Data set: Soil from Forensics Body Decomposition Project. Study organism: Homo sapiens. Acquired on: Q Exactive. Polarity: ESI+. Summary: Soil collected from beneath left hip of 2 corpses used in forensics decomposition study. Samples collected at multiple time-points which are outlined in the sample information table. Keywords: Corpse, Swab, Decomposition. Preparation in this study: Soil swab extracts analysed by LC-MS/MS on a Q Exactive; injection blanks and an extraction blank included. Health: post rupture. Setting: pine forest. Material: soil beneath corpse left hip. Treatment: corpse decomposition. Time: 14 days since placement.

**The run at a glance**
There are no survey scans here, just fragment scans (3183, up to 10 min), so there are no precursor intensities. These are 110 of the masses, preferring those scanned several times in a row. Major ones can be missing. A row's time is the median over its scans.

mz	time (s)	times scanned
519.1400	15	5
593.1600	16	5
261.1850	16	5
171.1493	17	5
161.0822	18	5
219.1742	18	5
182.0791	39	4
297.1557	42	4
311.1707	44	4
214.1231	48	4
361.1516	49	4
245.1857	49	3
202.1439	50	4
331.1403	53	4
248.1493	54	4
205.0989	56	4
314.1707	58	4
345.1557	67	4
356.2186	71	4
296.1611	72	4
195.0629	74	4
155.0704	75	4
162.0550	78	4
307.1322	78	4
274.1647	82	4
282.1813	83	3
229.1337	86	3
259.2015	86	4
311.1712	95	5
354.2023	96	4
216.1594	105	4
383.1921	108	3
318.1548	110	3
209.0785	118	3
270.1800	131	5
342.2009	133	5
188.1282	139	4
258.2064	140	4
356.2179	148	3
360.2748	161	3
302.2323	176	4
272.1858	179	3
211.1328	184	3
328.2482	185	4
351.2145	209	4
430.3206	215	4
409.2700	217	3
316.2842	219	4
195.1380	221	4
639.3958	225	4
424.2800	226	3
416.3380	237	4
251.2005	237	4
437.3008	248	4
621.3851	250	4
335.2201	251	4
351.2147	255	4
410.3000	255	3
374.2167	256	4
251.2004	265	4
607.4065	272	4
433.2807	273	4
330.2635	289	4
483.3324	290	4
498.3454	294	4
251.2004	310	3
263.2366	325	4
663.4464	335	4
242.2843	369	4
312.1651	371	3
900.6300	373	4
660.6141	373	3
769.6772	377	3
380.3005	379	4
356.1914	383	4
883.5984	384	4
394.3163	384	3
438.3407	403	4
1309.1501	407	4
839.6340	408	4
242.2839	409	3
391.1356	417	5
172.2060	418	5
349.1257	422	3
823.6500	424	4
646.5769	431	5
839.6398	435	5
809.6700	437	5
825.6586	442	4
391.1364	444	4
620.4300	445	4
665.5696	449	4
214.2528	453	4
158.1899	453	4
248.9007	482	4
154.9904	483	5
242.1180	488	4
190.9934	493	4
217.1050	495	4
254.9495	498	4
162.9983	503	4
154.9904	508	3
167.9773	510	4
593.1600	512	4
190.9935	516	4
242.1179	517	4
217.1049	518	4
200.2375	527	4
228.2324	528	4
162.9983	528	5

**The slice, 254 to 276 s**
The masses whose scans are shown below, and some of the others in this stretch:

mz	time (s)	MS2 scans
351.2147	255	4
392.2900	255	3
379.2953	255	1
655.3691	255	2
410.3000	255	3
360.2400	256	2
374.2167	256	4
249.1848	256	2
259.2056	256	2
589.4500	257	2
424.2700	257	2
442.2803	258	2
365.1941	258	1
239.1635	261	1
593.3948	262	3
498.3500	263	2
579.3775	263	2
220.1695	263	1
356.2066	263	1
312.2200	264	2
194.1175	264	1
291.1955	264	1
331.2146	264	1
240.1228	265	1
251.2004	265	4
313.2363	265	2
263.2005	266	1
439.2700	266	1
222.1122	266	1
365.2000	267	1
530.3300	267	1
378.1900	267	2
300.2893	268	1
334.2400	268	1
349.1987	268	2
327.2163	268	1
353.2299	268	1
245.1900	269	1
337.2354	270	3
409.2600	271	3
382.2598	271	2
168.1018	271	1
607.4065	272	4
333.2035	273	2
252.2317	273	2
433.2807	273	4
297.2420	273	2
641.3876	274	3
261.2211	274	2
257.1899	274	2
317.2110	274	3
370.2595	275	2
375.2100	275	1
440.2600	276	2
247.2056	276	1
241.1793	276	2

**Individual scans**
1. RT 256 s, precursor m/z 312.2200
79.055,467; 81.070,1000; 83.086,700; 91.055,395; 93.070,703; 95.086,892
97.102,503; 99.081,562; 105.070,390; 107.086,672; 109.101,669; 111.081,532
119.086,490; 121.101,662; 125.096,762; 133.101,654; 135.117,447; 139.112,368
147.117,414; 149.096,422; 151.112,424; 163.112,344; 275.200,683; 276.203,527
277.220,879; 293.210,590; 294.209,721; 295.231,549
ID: Neutral losses: H2O to 294.209. By mass alone: 147.117 C11H15+, 135.117 C10H15+, 119.086 C9H11+, 111.081 C7H11O+, 109.101 C8H13+, 107.086 C8H11+, 105.070 C8H9+, 99.081 C6H11O+, 97.102 C7H13+, 95.086 C7H11+, 93.070 C7H9+, 91.055 C7H7+, 83.086 C6H11+, 81.070 C6H9+, 79.055 C6H7+. Formula: undetermined. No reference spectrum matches.

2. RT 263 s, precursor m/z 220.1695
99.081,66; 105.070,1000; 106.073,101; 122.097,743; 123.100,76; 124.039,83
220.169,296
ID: Likely formula C14H21NO ([M+H]+, ion C14H22NO+).
Peak assignments: m/z 99.081 C6H11O+; m/z 105.070 C8H9+; m/z 122.097 C8H12N+; m/z 220.169 C14H22NO+ (precursor)
Candidates for C14H21NO [M+H]+, with the chance of each: 0.13 3-methyl-N-(2-phenylethyl)pentanamide, CCC(C)CC(=O)NCCc1ccccc1; 0.09 Phenylethylamide 219.2, CCCCCC(=O)NCCc1ccccc1; 0.78 none of these

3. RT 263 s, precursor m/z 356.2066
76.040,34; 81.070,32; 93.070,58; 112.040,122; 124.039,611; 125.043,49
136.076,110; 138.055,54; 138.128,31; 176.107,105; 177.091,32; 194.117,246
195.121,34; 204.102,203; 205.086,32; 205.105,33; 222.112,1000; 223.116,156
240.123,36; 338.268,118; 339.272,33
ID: Likely formula C18H29NO6 ([M+H]+, ion C18H30NO6+).
Peak assignments: m/z 93.070 C7H9+; m/z 112.040 C5H6NO2+; m/z 124.039 C6H6NO2+; m/z 136.076 C8H10NO+; m/z 138.055 C7H8NO2+; m/z 176.107 C11H14NO+; m/z 194.117 C11H16NO2+; m/z 222.112 C12H16NO3+

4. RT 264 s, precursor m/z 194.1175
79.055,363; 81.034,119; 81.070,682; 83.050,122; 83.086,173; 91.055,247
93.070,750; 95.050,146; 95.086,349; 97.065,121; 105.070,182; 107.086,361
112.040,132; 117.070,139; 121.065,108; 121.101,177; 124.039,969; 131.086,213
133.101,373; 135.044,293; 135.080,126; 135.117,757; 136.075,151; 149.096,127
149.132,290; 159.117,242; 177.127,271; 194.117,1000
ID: Ion formula C11H16NO2+; adduct and structure open.
Peak assignments: m/z 79.055 C6H7+; m/z 81.034 C5H5O+; m/z 81.070 C6H9+; m/z 83.050 C5H7O+; m/z 83.086 C6H11+; m/z 91.055 C7H7+; m/z 93.070 C7H9+; m/z 95.050 C6H7O+; m/z 95.086 C7H11+; m/z 97.065 C6H9O+; m/z 105.070 C8H9+; m/z 107.086 C8H11+; m/z 112.040 C5H6NO2+; m/z 117.070 C9H9+; m/z 121.065 C8H9O+; m/z 124.039 C6H6NO2+; m/z 131.086 C10H11+; m/z 135.044 C8H7O2+; m/z 135.080 C9H11O+; m/z 135.117 C10H15+; m/z 136.075 C8H10NO+; m/z 149.096 C10H13O+; m/z 194.117 C11H16NO2+ (precursor)

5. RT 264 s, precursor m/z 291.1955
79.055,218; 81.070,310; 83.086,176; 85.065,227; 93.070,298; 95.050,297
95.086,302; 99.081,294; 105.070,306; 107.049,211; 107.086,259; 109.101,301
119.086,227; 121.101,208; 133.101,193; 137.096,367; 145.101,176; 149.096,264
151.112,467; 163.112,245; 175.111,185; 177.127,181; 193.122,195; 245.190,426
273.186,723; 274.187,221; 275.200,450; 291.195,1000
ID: Level 3: related to the [M+H]+ ion of 6-Oxocativic acid, CC1=CC(=O)C2C(C)(C)CCCC2(C)C1CCC(C)CC(=O)O, with -C2H6 (-30.0470 Da). 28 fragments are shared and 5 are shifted. Ion C18H27O3+, neutral C18H26O3. The link is tentative.
Peak assignments: m/z 79.055 C6H7+; m/z 81.070 C6H9+; m/z 83.086 C6H11+; m/z 93.070 C7H9+; m/z 95.086 C7H11+; m/z 105.070 C8H9+; m/z 107.049 C7H7O+; m/z 107.086 C8H11+; m/z 109.101 C8H13+; m/z 119.086 C9H11+; m/z 137.096 C9H13O+; m/z 145.101 C11H13+; m/z 149.096 C10H13O+; m/z 151.112 C10H15O+; m/z 163.112 C11H15O+; m/z 177.127 C12H17O+; m/z 193.122 C12H17O2+; m/z 245.190 C17H25O+; m/z 273.186 C18H25O2+; m/z 291.195 C18H27O3+ (precursor)

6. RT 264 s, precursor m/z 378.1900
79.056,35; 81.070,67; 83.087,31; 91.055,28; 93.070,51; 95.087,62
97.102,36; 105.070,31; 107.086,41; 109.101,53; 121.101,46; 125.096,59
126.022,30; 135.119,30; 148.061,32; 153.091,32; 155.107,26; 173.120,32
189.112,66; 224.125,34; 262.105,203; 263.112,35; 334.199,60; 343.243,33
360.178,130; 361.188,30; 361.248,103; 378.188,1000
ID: Elutes with scan 3, and the two masses fit one molecule, C18H29NO6, as [M+H]+ there and [M+Na]+ here. So this ion is probably C18H29NNaO6+.
Peak assignments: m/z 81.070 C6H9+; m/z 91.055 C7H7+; m/z 93.070 C7H9+; m/z 97.102 C7H13+; m/z 105.070 C8H9+; m/z 107.086 C8H11+; m/z 109.101 C8H13+; m/z 148.061 C5H10NO4+; m/z 153.091 C9H13O2+; m/z 155.107 C9H15O2+; m/z 173.120 C12H15N+•; m/z 189.112 C9H17O4+; m/z 224.125 C10H19NNaO3+; m/z 262.105 C12H17NNaO4+; m/z 263.112 C12H18NNaO4+•; m/z 334.199 C17H29NNaO4+; m/z 360.178 C18H27NNaO5+; m/z 378.188 C18H29NNaO6+ (precursor)

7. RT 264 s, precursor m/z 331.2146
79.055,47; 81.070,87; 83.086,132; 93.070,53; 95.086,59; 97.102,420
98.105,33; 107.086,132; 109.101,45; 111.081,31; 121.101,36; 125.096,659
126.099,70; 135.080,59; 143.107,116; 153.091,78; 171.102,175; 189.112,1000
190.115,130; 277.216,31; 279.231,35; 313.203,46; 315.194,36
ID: By mass alone: 143.107 C8H15O2+, 107.086 C8H11+, 97.102 C7H13+, 95.086 C7H11+, 93.070 C7H9+, 83.086 C6H11+, 81.070 C6H9+. Formula: undetermined. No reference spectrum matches.

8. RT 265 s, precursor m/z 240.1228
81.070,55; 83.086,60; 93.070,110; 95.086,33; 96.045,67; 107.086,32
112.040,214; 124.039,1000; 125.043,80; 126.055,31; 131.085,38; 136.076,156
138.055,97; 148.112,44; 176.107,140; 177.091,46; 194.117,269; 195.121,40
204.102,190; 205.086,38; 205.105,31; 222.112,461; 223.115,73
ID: Likely formula C12H17NO4 ([M+H]+, ion C12H18NO4+).
Peak assignments: m/z 81.070 C6H9+; m/z 83.086 C6H11+; m/z 93.070 C7H9+; m/z 96.045 C5H6NO+; m/z 112.040 C5H6NO2+; m/z 124.039 C6H6NO2+; m/z 136.076 C8H10NO+; m/z 138.055 C7H8NO2+; m/z 148.112 C10H14N+; m/z 176.107 C11H14NO+; m/z 177.091 C11H13O2+; m/z 194.117 C11H16NO2+; m/z 204.102 C12H14NO2+; m/z 222.112 C12H16NO3+

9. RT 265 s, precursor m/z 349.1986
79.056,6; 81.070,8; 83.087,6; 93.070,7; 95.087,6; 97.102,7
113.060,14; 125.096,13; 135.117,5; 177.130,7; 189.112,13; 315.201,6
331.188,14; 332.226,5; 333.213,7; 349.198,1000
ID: Likely formula C18H30O5 ([M+Na]+, ion C18H30NaO5+).
Peak assignments: m/z 81.070 C6H9+; m/z 93.070 C7H9+; m/z 97.102 C7H13+; m/z 113.060 C6H9O2+; m/z 135.117 C10H15+; m/z 189.112 C9H17O4+; m/z 331.188 C18H28NaO4+; m/z 349.198 C18H30NaO5+ (precursor)

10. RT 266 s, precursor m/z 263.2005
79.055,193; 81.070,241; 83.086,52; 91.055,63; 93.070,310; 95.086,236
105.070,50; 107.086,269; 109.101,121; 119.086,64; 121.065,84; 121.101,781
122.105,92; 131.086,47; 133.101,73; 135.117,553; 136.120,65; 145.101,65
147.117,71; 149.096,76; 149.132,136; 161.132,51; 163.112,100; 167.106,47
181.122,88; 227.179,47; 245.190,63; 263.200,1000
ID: Ion formula C17H27O2+; adduct and structure open.
Peak assignments: m/z 79.055 C6H7+; m/z 81.070 C6H9+; m/z 83.086 C6H11+; m/z 91.055 C7H7+; m/z 93.070 C7H9+; m/z 95.086 C7H11+; m/z 105.070 C8H9+; m/z 107.086 C8H11+; m/z 109.101 C8H13+; m/z 119.086 C9H11+; m/z 121.065 C8H9O+; m/z 131.086 C10H11+; m/z 135.117 C10H15+; m/z 145.101 C11H13+; m/z 147.117 C11H15+; m/z 149.096 C10H13O+; m/z 149.132 C11H17+; m/z 161.132 C12H17+; m/z 163.112 C11H15O+; m/z 167.106 C10H15O2+; m/z 181.122 C11H17O2+; m/z 227.179 C17H23+; m/z 245.190 C17H25O+; m/z 263.200 C17H27O2+ (precursor)

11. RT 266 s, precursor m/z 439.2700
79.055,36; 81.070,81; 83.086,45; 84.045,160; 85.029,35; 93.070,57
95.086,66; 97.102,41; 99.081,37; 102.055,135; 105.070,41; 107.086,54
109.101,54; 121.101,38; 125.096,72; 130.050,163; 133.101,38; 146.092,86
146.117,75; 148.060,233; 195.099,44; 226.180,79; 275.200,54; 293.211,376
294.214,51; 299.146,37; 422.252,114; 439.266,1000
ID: By mass alone: 146.092 C5H12N3O2+, 130.050 C5H8NO3+, 109.101 C8H13+, 107.086 C8H11+, 105.070 C8H9+, 102.055 C4H8NO2+, 99.081 C6H11O+, 97.102 C7H13+, 95.086 C7H11+, 93.070 C7H9+, 85.029 C4H5O2+, 84.045 C4H6NO+, 83.086 C6H11+, 81.070 C6H9+, 79.055 C6H7+. Formula: undetermined. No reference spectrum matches.

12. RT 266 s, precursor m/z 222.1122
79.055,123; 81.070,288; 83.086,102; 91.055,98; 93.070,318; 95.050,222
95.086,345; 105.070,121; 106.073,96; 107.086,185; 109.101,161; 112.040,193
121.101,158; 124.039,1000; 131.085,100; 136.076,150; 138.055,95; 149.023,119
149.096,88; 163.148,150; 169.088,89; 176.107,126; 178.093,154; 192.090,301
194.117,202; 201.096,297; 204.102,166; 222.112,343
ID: Ion formula C12H16NO3+; adduct and structure open.
Peak assignments: m/z 79.055 C6H7+; m/z 81.070 C6H9+; m/z 83.086 C6H11+; m/z 91.055 C7H7+; m/z 93.070 C7H9+; m/z 95.050 C6H7O+; m/z 95.086 C7H11+; m/z 105.070 C8H9+; m/z 107.086 C8H11+; m/z 109.101 C8H13+; m/z 112.040 C5H6NO2+; m/z 124.039 C6H6NO2+; m/z 131.085 C10H11+; m/z 136.076 C8H10NO+; m/z 138.055 C7H8NO2+; m/z 149.023 C8H5O3+; m/z 149.096 C10H13O+; m/z 176.107 C11H14NO+; m/z 194.117 C11H16NO2+; m/z 204.102 C12H14NO2+; m/z 222.112 C12H16NO3+ (precursor)

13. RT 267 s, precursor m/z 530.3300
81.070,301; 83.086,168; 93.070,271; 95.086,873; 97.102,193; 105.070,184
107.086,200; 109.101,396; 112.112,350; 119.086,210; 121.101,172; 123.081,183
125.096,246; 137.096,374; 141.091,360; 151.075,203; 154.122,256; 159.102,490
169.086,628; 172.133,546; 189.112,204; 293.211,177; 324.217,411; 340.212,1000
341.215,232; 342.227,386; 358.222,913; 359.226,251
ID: By mass alone: 159.102 C8H15O3+, 137.096 C9H13O+, 123.081 C8H11O+, 119.086 C9H11+, 112.112 C7H14N+, 109.101 C8H13+, 107.086 C8H11+, 105.070 C8H9+, 97.102 C7H13+, 95.086 C7H11+, 93.070 C7H9+, 83.086 C6H11+, 81.070 C6H9+. Formula candidates: C27H48NO9+ 0.13. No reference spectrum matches.

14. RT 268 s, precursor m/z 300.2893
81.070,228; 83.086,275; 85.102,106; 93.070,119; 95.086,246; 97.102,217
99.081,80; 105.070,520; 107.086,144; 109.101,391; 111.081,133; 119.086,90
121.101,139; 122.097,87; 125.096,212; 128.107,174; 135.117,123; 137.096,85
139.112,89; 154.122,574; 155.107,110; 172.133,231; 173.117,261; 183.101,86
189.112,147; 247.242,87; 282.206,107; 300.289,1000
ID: Ion formula C18H38NO2+; adduct and structure open.
Peak assignments: m/z 81.070 C6H9+; m/z 83.086 C6H11+; m/z 85.102 C6H13+; m/z 93.070 C7H9+; m/z 95.086 C7H11+; m/z 97.102 C7H13+; m/z 99.081 C6H11O+; m/z 105.070 C8H9+; m/z 107.086 C8H11+; m/z 109.101 C8H13+; m/z 111.081 C7H11O+; m/z 119.086 C9H11+; m/z 135.117 C10H15+; m/z 137.096 C9H13O+; m/z 139.112 C9H15O+; m/z 154.122 C9H16NO+; m/z 155.107 C9H15O2+; m/z 172.133 C9H18NO2+; m/z 247.242 C18H31+; m/z 300.289 C18H38NO2+ (precursor)

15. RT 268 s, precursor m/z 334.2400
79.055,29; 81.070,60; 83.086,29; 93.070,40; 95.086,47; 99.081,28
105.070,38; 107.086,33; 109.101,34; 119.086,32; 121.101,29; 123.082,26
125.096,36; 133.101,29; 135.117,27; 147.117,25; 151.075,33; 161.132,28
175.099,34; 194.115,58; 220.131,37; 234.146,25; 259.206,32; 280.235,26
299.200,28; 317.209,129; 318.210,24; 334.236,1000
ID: By mass alone: 119.086 C9H11+, 109.101 C8H13+, 107.086 C8H11+, 105.070 C8H9+, 99.081 C6H11O+, 95.086 C7H11+, 93.070 C7H9+, 83.086 C6H11+, 81.070 C6H9+, 79.055 C6H7+. Formula: undetermined. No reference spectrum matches.

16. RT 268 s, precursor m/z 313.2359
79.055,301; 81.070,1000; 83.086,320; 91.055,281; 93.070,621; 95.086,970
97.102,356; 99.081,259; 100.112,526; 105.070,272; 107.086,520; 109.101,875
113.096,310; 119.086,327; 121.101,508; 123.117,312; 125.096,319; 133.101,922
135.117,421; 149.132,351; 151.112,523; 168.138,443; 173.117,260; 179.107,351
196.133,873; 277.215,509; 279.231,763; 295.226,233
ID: Tentative composition C18H33O4+. This scan alone may not settle the call.
Peak assignments: m/z 79.055 C6H7+; m/z 81.070 C6H9+; m/z 83.086 C6H11+; m/z 91.055 C7H7+; m/z 93.070 C7H9+; m/z 95.086 C7H11+; m/z 97.102 C7H13+; m/z 99.081 C6H11O+; m/z 105.070 C8H9+; m/z 107.086 C8H11+; m/z 109.101 C8H13+; m/z 113.096 C7H13O+; m/z 119.086 C9H11+; m/z 123.117 C9H15+; m/z 135.117 C10H15+; m/z 149.132 C11H17+; m/z 151.112 C10H15O+; m/z 173.117 C9H17O3+; m/z 295.226 C18H31O3+

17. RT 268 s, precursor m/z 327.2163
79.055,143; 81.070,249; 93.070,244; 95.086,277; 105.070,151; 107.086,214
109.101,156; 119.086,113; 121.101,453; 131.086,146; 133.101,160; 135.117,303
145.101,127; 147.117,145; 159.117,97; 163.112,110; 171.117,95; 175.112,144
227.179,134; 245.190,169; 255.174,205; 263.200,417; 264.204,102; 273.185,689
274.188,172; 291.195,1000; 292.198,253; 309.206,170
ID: Appears at about the same time as scan 9, and together they fit one molecule, C18H30O5, as [M+Na]+ there and [M+H]+ here. So this ion is probably C18H31O5+.
Peak assignments: m/z 79.055 C6H7+; m/z 81.070 C6H9+; m/z 93.070 C7H9+; m/z 95.086 C7H11+; m/z 105.070 C8H9+; m/z 107.086 C8H11+; m/z 109.101 C8H13+; m/z 119.086 C9H11+; m/z 131.086 C10H11+; m/z 135.117 C10H15+; m/z 145.101 C11H13+; m/z 147.117 C11H15+; m/z 159.117 C12H15+; m/z 163.112 C11H15O+; m/z 171.117 C13H15+; m/z 175.112 C12H15O+; m/z 245.190 C17H25O+; m/z 255.174 C18H23O+; m/z 273.185 C18H25O2+; m/z 291.195 C18H27O3+; m/z 309.206 C18H29O4+

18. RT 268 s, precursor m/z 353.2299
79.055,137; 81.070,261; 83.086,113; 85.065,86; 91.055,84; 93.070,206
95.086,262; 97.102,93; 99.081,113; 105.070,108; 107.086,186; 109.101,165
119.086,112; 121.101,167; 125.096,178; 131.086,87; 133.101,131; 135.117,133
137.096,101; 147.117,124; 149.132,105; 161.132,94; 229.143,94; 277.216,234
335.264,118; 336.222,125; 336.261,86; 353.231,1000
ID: Ion formula C20H33O5+; adduct and structure open.
Peak assignments: m/z 79.055 C6H7+; m/z 81.070 C6H9+; m/z 83.086 C6H11+; m/z 85.065 C5H9O+; m/z 91.055 C7H7+; m/z 93.070 C7H9+; m/z 95.086 C7H11+; m/z 97.102 C7H13+; m/z 99.081 C6H11O+; m/z 105.070 C8H9+; m/z 107.086 C8H11+; m/z 109.101 C8H13+; m/z 119.086 C9H11+; m/z 131.086 C10H11+; m/z 135.117 C10H15+; m/z 137.096 C9H13O+; m/z 147.117 C11H15+; m/z 149.132 C11H17+; m/z 161.132 C12H17+; m/z 229.143 C12H21O4+; m/z 277.216 C18H29O2+; m/z 353.231 C20H33O5+ (precursor)

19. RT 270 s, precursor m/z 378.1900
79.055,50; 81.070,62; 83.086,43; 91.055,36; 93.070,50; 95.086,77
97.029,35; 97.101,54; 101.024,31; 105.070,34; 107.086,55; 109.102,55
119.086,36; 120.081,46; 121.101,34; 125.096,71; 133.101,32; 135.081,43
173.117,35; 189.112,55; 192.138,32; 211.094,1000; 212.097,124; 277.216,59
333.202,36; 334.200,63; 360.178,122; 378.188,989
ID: Comes out with scan 3, and together they fit one molecule, C18H29NO6, as [M+H]+ there and [M+Na]+ here. From this scan alone: By mass alone: 109.102 C8H13+, 107.086 C8H11+, 97.101 C7H13+, 95.086 C7H11+, 93.070 C7H9+, 81.070 C6H9+. Formula candidates: C18H29NNaO6+ 0.15. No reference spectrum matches.

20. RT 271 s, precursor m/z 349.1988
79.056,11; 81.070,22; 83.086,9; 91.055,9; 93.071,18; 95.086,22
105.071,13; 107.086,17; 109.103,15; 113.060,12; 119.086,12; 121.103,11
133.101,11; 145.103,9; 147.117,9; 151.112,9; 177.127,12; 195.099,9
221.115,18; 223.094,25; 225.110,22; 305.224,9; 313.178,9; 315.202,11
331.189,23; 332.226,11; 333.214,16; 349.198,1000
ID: Likely formula C18H30O5 ([M+Na]+, ion C18H30NaO5+). This scan alone may not settle the call.
Peak assignments: m/z 81.070 C6H9+; m/z 83.086 C6H11+; m/z 91.055 C7H7+; m/z 95.086 C7H11+; m/z 107.086 C8H11+; m/z 113.060 C6H9O2+; m/z 119.086 C9H11+; m/z 147.117 C11H15+; m/z 151.112 C10H15O+; m/z 177.127 C12H17O+; m/z 195.099 C9H16NaO3+; m/z 221.115 C11H18NaO3+; m/z 223.094 C10H16NaO4+; m/z 225.110 C10H18NaO4+; m/z 331.189 C18H28NaO4+; m/z 349.198 C18H30NaO5+ (precursor)

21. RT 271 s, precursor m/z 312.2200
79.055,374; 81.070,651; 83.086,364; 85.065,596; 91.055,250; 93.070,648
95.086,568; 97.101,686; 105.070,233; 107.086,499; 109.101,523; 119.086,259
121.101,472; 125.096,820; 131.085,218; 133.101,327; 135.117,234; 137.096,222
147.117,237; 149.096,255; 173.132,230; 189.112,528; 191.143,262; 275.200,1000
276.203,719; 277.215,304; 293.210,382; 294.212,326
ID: By mass alone: 147.117 C11H15+, 135.117 C10H15+, 119.086 C9H11+, 109.101 C8H13+, 107.086 C8H11+, 105.070 C8H9+, 97.101 C7H13+, 95.086 C7H11+, 93.070 C7H9+, 91.055 C7H7+, 85.065 C5H9O+, 83.086 C6H11+, 81.070 C6H9+, 79.055 C6H7+. Formula: undetermined. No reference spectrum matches.

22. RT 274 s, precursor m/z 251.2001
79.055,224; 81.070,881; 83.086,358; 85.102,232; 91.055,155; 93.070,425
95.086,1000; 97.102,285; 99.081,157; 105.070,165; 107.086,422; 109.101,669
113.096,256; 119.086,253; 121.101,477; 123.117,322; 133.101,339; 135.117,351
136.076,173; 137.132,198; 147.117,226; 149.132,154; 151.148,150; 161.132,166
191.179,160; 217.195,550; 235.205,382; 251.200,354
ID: Neutral losses: C2H4O2 to 191.179. By mass alone: 161.132 C12H17+, 151.148 C11H19+, 149.132 C11H17+, 147.117 C11H15+, 137.132 C10H17+, 135.117 C10H15+, 123.117 C9H15+, 119.086 C9H11+, 113.096 C7H13O+, 109.101 C8H13+, 107.086 C8H11+, 105.070 C8H9+, 99.081 C6H11O+, 97.102 C7H13+, 95.086 C7H11+, 93.070 C7H9+, 91.055 C7H7+, 85.102 C6H13+, 83.086 C6H11+, 81.070 C6H9+, 79.055 C6H7+. Formula: undetermined. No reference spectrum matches.

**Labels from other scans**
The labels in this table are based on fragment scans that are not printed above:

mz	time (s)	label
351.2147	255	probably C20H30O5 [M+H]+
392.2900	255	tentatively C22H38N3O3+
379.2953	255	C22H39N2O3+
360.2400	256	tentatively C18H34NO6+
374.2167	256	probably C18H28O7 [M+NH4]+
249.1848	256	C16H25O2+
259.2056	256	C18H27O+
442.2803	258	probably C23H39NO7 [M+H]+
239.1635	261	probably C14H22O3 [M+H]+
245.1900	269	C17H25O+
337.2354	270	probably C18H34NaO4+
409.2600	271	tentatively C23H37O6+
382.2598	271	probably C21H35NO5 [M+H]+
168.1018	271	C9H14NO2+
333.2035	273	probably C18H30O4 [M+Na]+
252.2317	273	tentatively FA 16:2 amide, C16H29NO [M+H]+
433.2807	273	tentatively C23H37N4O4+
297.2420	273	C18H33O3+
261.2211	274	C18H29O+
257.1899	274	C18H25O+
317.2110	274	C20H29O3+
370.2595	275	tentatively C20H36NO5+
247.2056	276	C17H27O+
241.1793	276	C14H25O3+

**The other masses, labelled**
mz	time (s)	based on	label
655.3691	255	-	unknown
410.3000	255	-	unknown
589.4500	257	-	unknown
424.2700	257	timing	probably [M+H-H2O]+ of the molecule that gives 442.2803 (C23H39NO7)
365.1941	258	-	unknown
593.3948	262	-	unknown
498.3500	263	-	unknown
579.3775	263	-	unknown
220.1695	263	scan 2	probably C14H21NO [M+H]+
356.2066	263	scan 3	probably C18H29NO6 [M+H]+
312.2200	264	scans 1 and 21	unknown
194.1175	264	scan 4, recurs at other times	C11H16NO2+ (perhaps background, or a peak's tail)
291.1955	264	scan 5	probably C18H26O3 [M+H]+
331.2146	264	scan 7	unknown
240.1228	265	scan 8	probably C12H17NO4 [M+H]+
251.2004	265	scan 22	unknown
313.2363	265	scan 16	tentatively C18H33O4+
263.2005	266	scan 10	C17H27O2+
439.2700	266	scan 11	unknown
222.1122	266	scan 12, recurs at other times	C12H16NO3+ (perhaps background, or a peak's tail)
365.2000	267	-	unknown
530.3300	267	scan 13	unknown
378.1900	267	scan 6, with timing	probably [M+Na]+ of the molecule that gives 356.2066 (C18H29NO6)
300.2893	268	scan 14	C18H38NO2+
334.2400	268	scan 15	unknown
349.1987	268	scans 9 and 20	probably C18H30O5 [M+Na]+
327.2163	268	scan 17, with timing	probably [M+H]+ of the molecule that gives 349.1987 (C18H30O5)
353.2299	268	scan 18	C20H33O5+
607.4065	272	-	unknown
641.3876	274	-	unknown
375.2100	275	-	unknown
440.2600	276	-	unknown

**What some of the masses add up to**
- At 258 s, 2 masses probably come from one molecule, C23H39NO7: 442.2803 [M+H]+ and 424.2700 [M+H-H2O]+.
- At 263 s, 2 masses probably come from one molecule, C18H29NO6: 356.2066 [M+H]+ and 378.1900 [M+Na]+.
- At 268 s, 2 masses probably come from one molecule, C18H30O5: 349.1987 [M+Na]+ and 327.2163 [M+H]+.